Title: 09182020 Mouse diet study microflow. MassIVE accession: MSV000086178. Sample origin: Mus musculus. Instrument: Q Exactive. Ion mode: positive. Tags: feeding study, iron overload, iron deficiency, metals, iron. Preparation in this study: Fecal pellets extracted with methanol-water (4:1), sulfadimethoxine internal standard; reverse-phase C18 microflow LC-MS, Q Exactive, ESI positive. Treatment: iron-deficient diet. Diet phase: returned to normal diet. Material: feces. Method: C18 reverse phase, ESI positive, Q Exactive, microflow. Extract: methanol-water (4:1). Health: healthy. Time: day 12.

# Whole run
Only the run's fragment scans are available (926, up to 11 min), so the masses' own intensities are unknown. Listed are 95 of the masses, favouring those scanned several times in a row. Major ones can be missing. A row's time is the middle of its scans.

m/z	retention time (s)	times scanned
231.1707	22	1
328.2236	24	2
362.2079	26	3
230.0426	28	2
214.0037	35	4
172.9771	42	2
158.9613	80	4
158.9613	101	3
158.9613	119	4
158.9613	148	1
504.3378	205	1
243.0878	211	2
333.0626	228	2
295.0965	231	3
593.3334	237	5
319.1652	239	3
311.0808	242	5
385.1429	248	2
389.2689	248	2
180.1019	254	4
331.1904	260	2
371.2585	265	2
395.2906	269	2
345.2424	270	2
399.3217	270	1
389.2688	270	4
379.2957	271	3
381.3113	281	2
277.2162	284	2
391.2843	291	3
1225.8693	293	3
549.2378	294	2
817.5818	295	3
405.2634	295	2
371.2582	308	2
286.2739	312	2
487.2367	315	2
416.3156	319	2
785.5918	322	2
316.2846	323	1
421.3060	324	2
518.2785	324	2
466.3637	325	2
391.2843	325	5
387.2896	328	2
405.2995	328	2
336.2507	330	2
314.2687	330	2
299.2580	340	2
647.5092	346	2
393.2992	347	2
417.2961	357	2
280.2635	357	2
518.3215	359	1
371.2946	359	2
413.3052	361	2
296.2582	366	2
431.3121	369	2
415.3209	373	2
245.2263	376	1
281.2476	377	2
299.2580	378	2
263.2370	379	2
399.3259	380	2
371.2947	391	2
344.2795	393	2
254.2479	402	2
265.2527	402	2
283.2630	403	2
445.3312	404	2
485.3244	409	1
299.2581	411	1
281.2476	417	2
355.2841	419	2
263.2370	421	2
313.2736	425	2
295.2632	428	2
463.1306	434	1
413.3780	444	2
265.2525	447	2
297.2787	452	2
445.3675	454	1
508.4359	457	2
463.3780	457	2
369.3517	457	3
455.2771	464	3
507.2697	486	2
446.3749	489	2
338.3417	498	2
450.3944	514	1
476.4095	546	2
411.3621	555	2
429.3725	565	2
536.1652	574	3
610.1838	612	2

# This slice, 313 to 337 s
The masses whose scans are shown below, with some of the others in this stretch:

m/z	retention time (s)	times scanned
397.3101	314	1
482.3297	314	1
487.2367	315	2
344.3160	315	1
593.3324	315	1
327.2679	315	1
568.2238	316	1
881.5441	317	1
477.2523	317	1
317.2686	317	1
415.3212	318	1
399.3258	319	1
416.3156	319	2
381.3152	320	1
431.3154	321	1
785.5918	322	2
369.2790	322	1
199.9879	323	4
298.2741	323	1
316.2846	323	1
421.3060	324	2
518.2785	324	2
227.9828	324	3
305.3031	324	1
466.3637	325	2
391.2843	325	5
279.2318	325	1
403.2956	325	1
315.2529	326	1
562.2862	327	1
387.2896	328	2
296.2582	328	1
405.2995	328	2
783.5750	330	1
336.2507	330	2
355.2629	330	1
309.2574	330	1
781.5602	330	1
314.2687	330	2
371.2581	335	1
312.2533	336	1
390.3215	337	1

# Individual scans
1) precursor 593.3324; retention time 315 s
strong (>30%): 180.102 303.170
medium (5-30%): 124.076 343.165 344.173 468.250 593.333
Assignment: [M+H]+ of C33H44N4O6, probably Urobilinogen, CCC1=C(C)C(Cc2[nH]c(Cc3[nH]c(CC4NC(=O)C(C)=C4CC)c(C)c3CCC(=O)O)c(CCC(=O)O)c2C)NC1=O. Confidence 0.70. Class: Tetrapyrroles and derivatives.
Possible structures for C33H44N4O6 [M+H]+ (probability): 70% Urobilinogen, CCC1=C(C)C(Cc2[nH]c(Cc3[nH]c(CC4NC(=O)C(C)=C4CC)c(C)c3CCC(=O)O)c(CCC(=O)O)c2C)NC1=O; 6% CCC1=C(C)C(Cc2[nH]c(Cc3[nH]c(CC4NC(=O)C(CC)=C4C)c(C)c3CCC(=O)O)c(CCC(=O)O)c2C)NC1=O; 24% none of these
Peaks: 124.076 C7H10NO+; 180.102 C10H14NO2+; 303.170 C17H23N2O3+; 343.165 C19H23N2O4+; 344.173 C19H24N2O4+•; 468.250 C26H34N3O5+; 593.333 C33H45N4O6+ (precursor)

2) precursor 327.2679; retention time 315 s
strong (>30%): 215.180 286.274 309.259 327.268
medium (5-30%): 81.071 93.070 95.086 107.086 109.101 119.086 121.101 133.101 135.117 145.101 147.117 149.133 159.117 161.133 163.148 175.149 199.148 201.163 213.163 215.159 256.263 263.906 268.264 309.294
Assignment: Best ion formula, uncertain: C23H35O+. Confidence 0.69.
Possible structures for C23H38O3 [M+H-2H2O]+ (probability): 15% CC(CC=O)C1CCC2C3CCC4CC(O)CCC4(C)C3CC(O)C12C (in silico); 85% none of these
Peaks: 81.071 C6H9+; 93.070 C7H9+; 95.086 C7H11+; 107.086 C8H11+; 109.101 C8H13+; 119.086 C9H11+; 133.101 C10H13+; 135.117 C10H15+; 145.101 C11H13+; 147.117 C11H15+; 149.133 C11H17+; 159.117 C12H15+; 161.133 C12H17+; 163.148 C12H19+; 175.149 C13H19+; 199.148 C15H19+; 201.163 C15H21+; 213.163 C16H21+; 215.180 C16H23+; 309.259 C23H33+ (H2O lost); 327.268 C23H35O+ (precursor)

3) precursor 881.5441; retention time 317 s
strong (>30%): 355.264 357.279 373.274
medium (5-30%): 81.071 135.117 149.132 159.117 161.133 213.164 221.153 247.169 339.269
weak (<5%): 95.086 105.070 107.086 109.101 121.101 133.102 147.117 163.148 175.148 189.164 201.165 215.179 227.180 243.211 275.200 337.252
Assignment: Low-mass fragments fit 161.133 C12H17+, 159.117 C12H15+, 149.132 C11H17+, 135.117 C10H15+, 81.071 C6H9+. Formula: undetermined. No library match.

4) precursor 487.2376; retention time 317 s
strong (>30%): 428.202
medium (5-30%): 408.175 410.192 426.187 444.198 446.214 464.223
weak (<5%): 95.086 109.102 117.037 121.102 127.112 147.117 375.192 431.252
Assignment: Best ion formula, uncertain: C24H39O8S+. A better scan would help confirm this. Some main peaks are unassigned, so the spectrum may be mixed.

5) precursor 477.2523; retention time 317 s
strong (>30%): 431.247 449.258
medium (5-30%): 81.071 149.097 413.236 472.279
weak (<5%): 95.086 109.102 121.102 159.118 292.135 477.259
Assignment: Losses from the precursor: CO to 449.258, CH2O2 to 431.247. Low-mass fragments fit 149.097 C10H13O+. Candidate ion formulas, none certain: C23H41O8S+, score 0.15. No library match.

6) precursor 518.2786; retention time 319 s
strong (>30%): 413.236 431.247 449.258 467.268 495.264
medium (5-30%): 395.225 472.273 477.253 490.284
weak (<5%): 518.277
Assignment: Candidate ion formulas, none certain: C25H44NO8S+, score 0.64. The first would be C25H43NO8S as [M+H]+. If C25H44NO8S+: assigned ions: 490.284 C24H44NO7S+, 477.253 C23H41O8S+, 472.273 C24H42NO6S+, 449.258 C22H41O7S+, 431.247 C22H39O6S+, 413.236 C22H37O5S+, 395.225 C22H35O4S+. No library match.

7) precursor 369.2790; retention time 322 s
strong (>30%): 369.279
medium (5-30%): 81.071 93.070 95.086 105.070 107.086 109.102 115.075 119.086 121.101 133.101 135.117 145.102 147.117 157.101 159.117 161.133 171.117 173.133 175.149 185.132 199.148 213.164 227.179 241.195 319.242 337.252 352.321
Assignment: C25H37O2+; most likely C25H40O4 as [M+H-2H2O]+. No structure assigned. Confidence 0.87. Class: Steroids and steroid derivatives.
Peaks: 81.071 C6H9+; 93.070 C7H9+; 95.086 C7H11+; 105.070 C8H9+; 107.086 C8H11+; 109.102 C8H13+; 115.075 C6H11O2+; 119.086 C9H11+; 133.101 C10H13+; 135.117 C10H15+; 145.102 C11H13+; 147.117 C11H15+; 157.101 C12H13+; 159.117 C12H15+; 161.133 C12H17+; 171.117 C13H15+; 173.133 C13H17+; 175.149 C13H19+; 185.132 C14H17+; 199.148 C15H19+; 213.164 C16H21+; 227.179 C17H23+; 241.195 C18H25+; 319.242 C24H31+; 369.279 C25H37O2+ (precursor)

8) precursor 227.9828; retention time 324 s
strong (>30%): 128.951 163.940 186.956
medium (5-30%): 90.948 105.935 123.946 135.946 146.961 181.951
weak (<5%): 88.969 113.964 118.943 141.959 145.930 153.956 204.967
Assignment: Reads as inorganic or metal-containing ion. Confidence 0.80.

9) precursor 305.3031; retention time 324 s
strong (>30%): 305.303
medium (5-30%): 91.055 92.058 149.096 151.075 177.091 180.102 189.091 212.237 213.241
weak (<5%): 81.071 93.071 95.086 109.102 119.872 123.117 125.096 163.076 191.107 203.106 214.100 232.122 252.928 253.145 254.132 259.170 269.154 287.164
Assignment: The ion is C21H38N+. What was isolated is the M+1 isotope of that ion.

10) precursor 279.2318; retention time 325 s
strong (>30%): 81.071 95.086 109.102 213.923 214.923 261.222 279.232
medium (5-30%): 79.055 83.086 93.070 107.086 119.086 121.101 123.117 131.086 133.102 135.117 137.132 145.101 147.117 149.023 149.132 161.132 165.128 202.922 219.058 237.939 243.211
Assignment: Likely the lipid FA 18:3 (C18H30O2, [M+H]+). Confidence 0.79.
Peaks: 79.055 C6H7+; 81.071 C6H9+; 83.086 C6H11+; 93.070 C7H9+; 95.086 C7H11+; 107.086 C8H11+; 109.102 C8H13+; 119.086 C9H11+; 123.117 C9H15+; 131.086 C10H11+; 133.102 C10H13+; 135.117 C10H15+; 137.132 C10H17+; 145.101 C11H13+; 147.117 C11H15+; 149.132 C11H17+; 161.132 C12H17+; 165.128 C11H17O+; 243.211 C18H27+ (2 H2O lost); 261.222 C18H29O+ (H2O lost); 279.232 C18H31O2+ (precursor)

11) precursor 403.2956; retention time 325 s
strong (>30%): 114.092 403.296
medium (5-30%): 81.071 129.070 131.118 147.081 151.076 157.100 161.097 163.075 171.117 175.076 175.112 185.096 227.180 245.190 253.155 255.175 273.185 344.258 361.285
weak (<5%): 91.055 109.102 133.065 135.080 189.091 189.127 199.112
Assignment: Low-mass fragments fit 171.117 C13H15+, 151.076 C9H11O2+, 135.080 C9H11O+, 131.118 C6H15N2O+, 129.070 C10H9+, 114.092 C6H12NO+, 109.102 C8H13+, 91.055 C7H7+, 81.071 C6H9+. Formula: undetermined. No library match.

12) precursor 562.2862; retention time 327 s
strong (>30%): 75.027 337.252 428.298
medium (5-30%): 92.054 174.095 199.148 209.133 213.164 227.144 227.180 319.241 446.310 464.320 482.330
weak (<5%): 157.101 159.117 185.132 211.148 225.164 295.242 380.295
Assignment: C27H48NO7S2+; most likely C27H47NO7S2 as [M+H]+. No structure assigned.

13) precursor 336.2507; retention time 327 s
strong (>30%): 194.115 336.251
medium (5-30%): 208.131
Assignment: C18H35NNaO3+; most likely C18H35NO3 as [M+Na]+. No structure assigned. Confidence 0.72. Class: Carboxylic acids and derivatives. A better scan would help confirm this.
Possible structures for C18H35NO3 [M+Na]+ (probability): 19% N-palmitoylglycine, CCCCCCCCCCCCCCCC(=O)NCC(=O)O; 3% 9-(nonanoylamino)nonanoic Acid, CCCCCCCCC(=O)NCCCCCCCCC(=O)O; 78% none of these
Peaks: 194.115 C9H17NNaO2+; 208.131 C10H19NNaO2+; 336.251 C18H35NNaO3+ (precursor)

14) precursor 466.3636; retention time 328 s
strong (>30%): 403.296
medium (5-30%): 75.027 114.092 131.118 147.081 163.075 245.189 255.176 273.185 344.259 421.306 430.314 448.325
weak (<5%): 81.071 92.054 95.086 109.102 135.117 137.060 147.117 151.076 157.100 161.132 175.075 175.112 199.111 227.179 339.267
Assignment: Losses from the precursor: C2H7N to 421.306. Low-mass fragments fit 131.118 C6H15N2O+, 114.092 C6H12NO+. Candidate ion formulas, none certain: C26H48N3O4+, score 0.21. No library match.

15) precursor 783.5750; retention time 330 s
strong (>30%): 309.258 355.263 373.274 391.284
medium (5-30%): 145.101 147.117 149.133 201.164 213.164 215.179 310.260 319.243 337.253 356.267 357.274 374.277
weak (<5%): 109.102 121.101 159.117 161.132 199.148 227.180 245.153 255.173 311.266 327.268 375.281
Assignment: Best ion formula, uncertain: C48H79O8+. This spectrum alone may not be enough to confirm it. Confidence 0.58.
Possible structures for C48H78O8 [M+H]+ (probability): 20% CC(CCC(=O)O)C1CCC2C3C(O)CC4CC(OC(=O)CCC(C)C5CCC6C7C(O)CC8CC(O)CCC8(C)C7CC(O)C56C)CCC4(C)C3CCC12C; 5% CC(CCC(=O)OC1CCC2(C)C(C1)CC(O)C1C2CC(O)C2(C)C(C(C)CCC(=O)O)CCC12)C1CCC2C3CCC4CC(O)CCC4(C)C3CC(O)C12C; 4% CC(CCC(=O)OC1CCC2(C)C(C1)CC(O)C1C2CC(O)C2(C)C(C(C)CCC(=O)O)CCC12)C1CCC2C3C(O)CC4CC(O)CCC4(C)C3CCC12C; 71% none of these
Peaks: 145.101 C11H13+; 147.117 C11H15+; 149.133 C11H17+; 199.148 C15H19+; 201.164 C15H21+; 213.164 C16H21+; 215.179 C16H23+; 245.153 C16H21O2+; 309.258 C23H33+; 319.243 C24H31+; 337.253 C24H33O+; 355.263 C24H35O2+; 373.274 C24H37O3+; 391.284 C24H39O4+

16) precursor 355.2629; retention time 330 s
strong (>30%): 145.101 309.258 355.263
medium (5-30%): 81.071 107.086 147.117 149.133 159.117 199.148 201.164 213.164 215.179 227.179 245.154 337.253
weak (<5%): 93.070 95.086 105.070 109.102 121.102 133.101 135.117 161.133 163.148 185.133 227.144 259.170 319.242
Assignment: The ion is C24H35O2+. Confidence 1.00. Class: Steroids and steroid derivatives. May be an in-source fragment.
Peaks: 81.071 C6H9+; 95.086 C7H11+; 107.086 C8H11+; 109.102 C8H13+; 133.101 C10H13+; 135.117 C10H15+; 145.101 C11H13+; 147.117 C11H15+; 149.133 C11H17+; 159.117 C12H15+; 161.133 C12H17+; 199.148 C15H19+; 201.164 C15H21+; 213.164 C16H21+; 215.179 C16H23+; 227.179 C17H23+; 245.154 C16H21O2+; 259.170 C17H23O2+ (C7H12 lost); 309.258 C23H33+ (CH2O2 lost); 319.242 C24H31+ (2 H2O lost); 337.253 C24H33O+ (H2O lost); 355.263 C24H35O2+ (precursor)

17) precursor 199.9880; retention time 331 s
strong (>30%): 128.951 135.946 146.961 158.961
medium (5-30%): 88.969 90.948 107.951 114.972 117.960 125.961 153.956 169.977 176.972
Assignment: Reads as inorganic or metal-containing ion. Confidence 0.80.

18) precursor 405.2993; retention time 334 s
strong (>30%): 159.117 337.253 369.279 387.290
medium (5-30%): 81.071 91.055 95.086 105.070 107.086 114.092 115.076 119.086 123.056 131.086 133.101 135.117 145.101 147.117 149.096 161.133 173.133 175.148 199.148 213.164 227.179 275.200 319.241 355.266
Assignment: C25H40O4, [M+H]+: COC(=O)CCC(C)C1CCC2C3CC(=O)C4CC(O)CCC4(C)C3CCC12C or an isomer (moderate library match). Belongs to Lipids and lipid-like molecules / Steroids and steroid derivatives.
Peaks: 81.071 C6H9+; 91.055 C7H7+; 95.086 C7H11+; 105.070 C8H9+; 107.086 C8H11+; 115.076 C6H11O2+; 119.086 C9H11+; 131.086 C10H11+; 133.101 C10H13+; 135.117 C10H15+; 145.101 C11H13+; 147.117 C11H15+; 159.117 C12H15+; 161.133 C12H17+; 173.133 C13H17+; 175.148 C13H19+; 199.148 C15H19+; 213.164 C16H21+; 337.253 C24H33O+; 369.279 C25H37O2+ (2 H2O lost); 387.290 C25H39O3+ (H2O lost)

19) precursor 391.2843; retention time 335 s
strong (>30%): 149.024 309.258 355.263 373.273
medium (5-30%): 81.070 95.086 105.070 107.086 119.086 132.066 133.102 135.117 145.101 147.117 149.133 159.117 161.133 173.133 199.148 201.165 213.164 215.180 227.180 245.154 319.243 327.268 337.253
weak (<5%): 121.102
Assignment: Level 2: 12-Ketolithocholic acid | C24H38O4 | [M+H]+ | CC(CCC(=O)O)C1CCC2C3CCC4CC(O)CCC4(C)C3CC(=O)C12C.
Peaks: 81.070 C6H9+; 95.086 C7H11+; 105.070 C8H9+; 107.086 C8H11+; 119.086 C9H11+; 133.102 C10H13+; 135.117 C10H15+; 145.101 C11H13+; 147.117 C11H15+; 149.133 C11H17+; 159.117 C12H15+; 161.133 C12H17+; 173.133 C13H17+; 199.148 C15H19+; 201.165 C15H21+; 213.164 C16H21+; 215.180 C16H23+; 227.180 C17H23+; 245.154 C16H21O2+; 309.258 C23H33+; 319.243 C24H31+; 327.268 C23H35O+ (CH2O2 + H2O lost); 337.253 C24H33O+ (3 H2O lost); 355.263 C24H35O2+ (2 H2O lost); 373.273 C24H37O3+ (H2O lost)

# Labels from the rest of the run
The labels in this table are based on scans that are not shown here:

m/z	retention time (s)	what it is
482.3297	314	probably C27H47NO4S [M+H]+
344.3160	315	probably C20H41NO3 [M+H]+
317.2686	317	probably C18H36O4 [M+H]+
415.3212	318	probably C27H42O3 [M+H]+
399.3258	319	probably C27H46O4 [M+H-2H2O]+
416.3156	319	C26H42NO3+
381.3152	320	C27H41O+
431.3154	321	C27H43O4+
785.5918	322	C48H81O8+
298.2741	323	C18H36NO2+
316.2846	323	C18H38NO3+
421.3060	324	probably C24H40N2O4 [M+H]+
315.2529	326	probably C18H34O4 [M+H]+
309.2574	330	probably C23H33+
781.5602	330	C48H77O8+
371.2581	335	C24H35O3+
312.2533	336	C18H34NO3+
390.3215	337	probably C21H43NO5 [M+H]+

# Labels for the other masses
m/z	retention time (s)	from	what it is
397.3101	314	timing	probably [M+H-H2O]+ of the molecule that gives 415.3212 (C27H42O3)
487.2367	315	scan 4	tentatively C24H39O8S+ (the spectrum may be mixed)
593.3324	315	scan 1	likely Urobilinogen, C33H44N4O6 [M+H]+
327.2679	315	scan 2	tentatively C23H35O+
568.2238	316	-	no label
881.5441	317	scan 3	no label
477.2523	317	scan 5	no label
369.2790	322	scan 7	probably C25H40O4 [M+H-2H2O]+
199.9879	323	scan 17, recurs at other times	probably an inorganic or metal-containing ion (perhaps background, or a peak's tail)
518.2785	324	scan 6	no label
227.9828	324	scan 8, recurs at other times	probably an inorganic or metal-containing ion (perhaps background, or a peak's tail)
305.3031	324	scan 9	perhaps an isotope peak of C21H38N+
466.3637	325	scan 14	no label
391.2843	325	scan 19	putatively 12-Ketolithocholic acid, C24H38O4 [M+H]+
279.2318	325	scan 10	likely FA 18:3, C18H30O2 [M+H]+
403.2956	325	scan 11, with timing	probably [M+H-H2O]+ of the molecule that gives 421.3060 (C24H40N2O4)
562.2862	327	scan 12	probably C27H47NO7S2 [M+H]+
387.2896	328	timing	probably [M+H-H2O]+ of the molecule that gives 405.2995 (C25H40O4)
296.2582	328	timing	probably [M+NH4]+ of the molecule that gives 279.2318 (likely FA 18:3)
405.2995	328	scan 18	tentatively COC(=O)CCC(C)C1CCC2C3CC(=O)C4CC(O)CCC4(C)C3CCC12C or an isomer, C25H40O4 [M+H]+
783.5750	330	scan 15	tentatively C48H79O8+
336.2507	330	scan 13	probably C18H35NO3 [M+Na]+
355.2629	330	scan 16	C24H35O2+
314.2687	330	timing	probably [M+H]+ of the molecule that gives 336.2507 (C18H35NO3)

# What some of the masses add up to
- At 318 s, 2 masses probably come from one molecule, C27H42O3: 415.3212 [M+H]+ and 397.3101 [M+H-H2O]+.
- At 324 s, 2 masses probably come from one molecule, C24H40N2O4: 421.3060 [M+H]+ and 403.2956 [M+H-H2O]+.
- At 325 s, 2 masses probably come from one molecule, likely FA 18:3 (C18H30O2): 279.2318 [M+H]+ and 296.2582 [M+NH4]+.
- At 328 s, 2 masses probably come from one molecule, tentatively COC(=O)CCC(C)C1CCC2C3CC(=O)C4CC(O)CCC4(C)C3CCC12C or an isomer (C25H40O4): 405.2995 [M+H]+ and 387.2896 [M+H-H2O]+.
- At 330 s, 2 masses probably come from one molecule, C18H35NO3: 336.2507 [M+Na]+ and 314.2687 [M+H]+.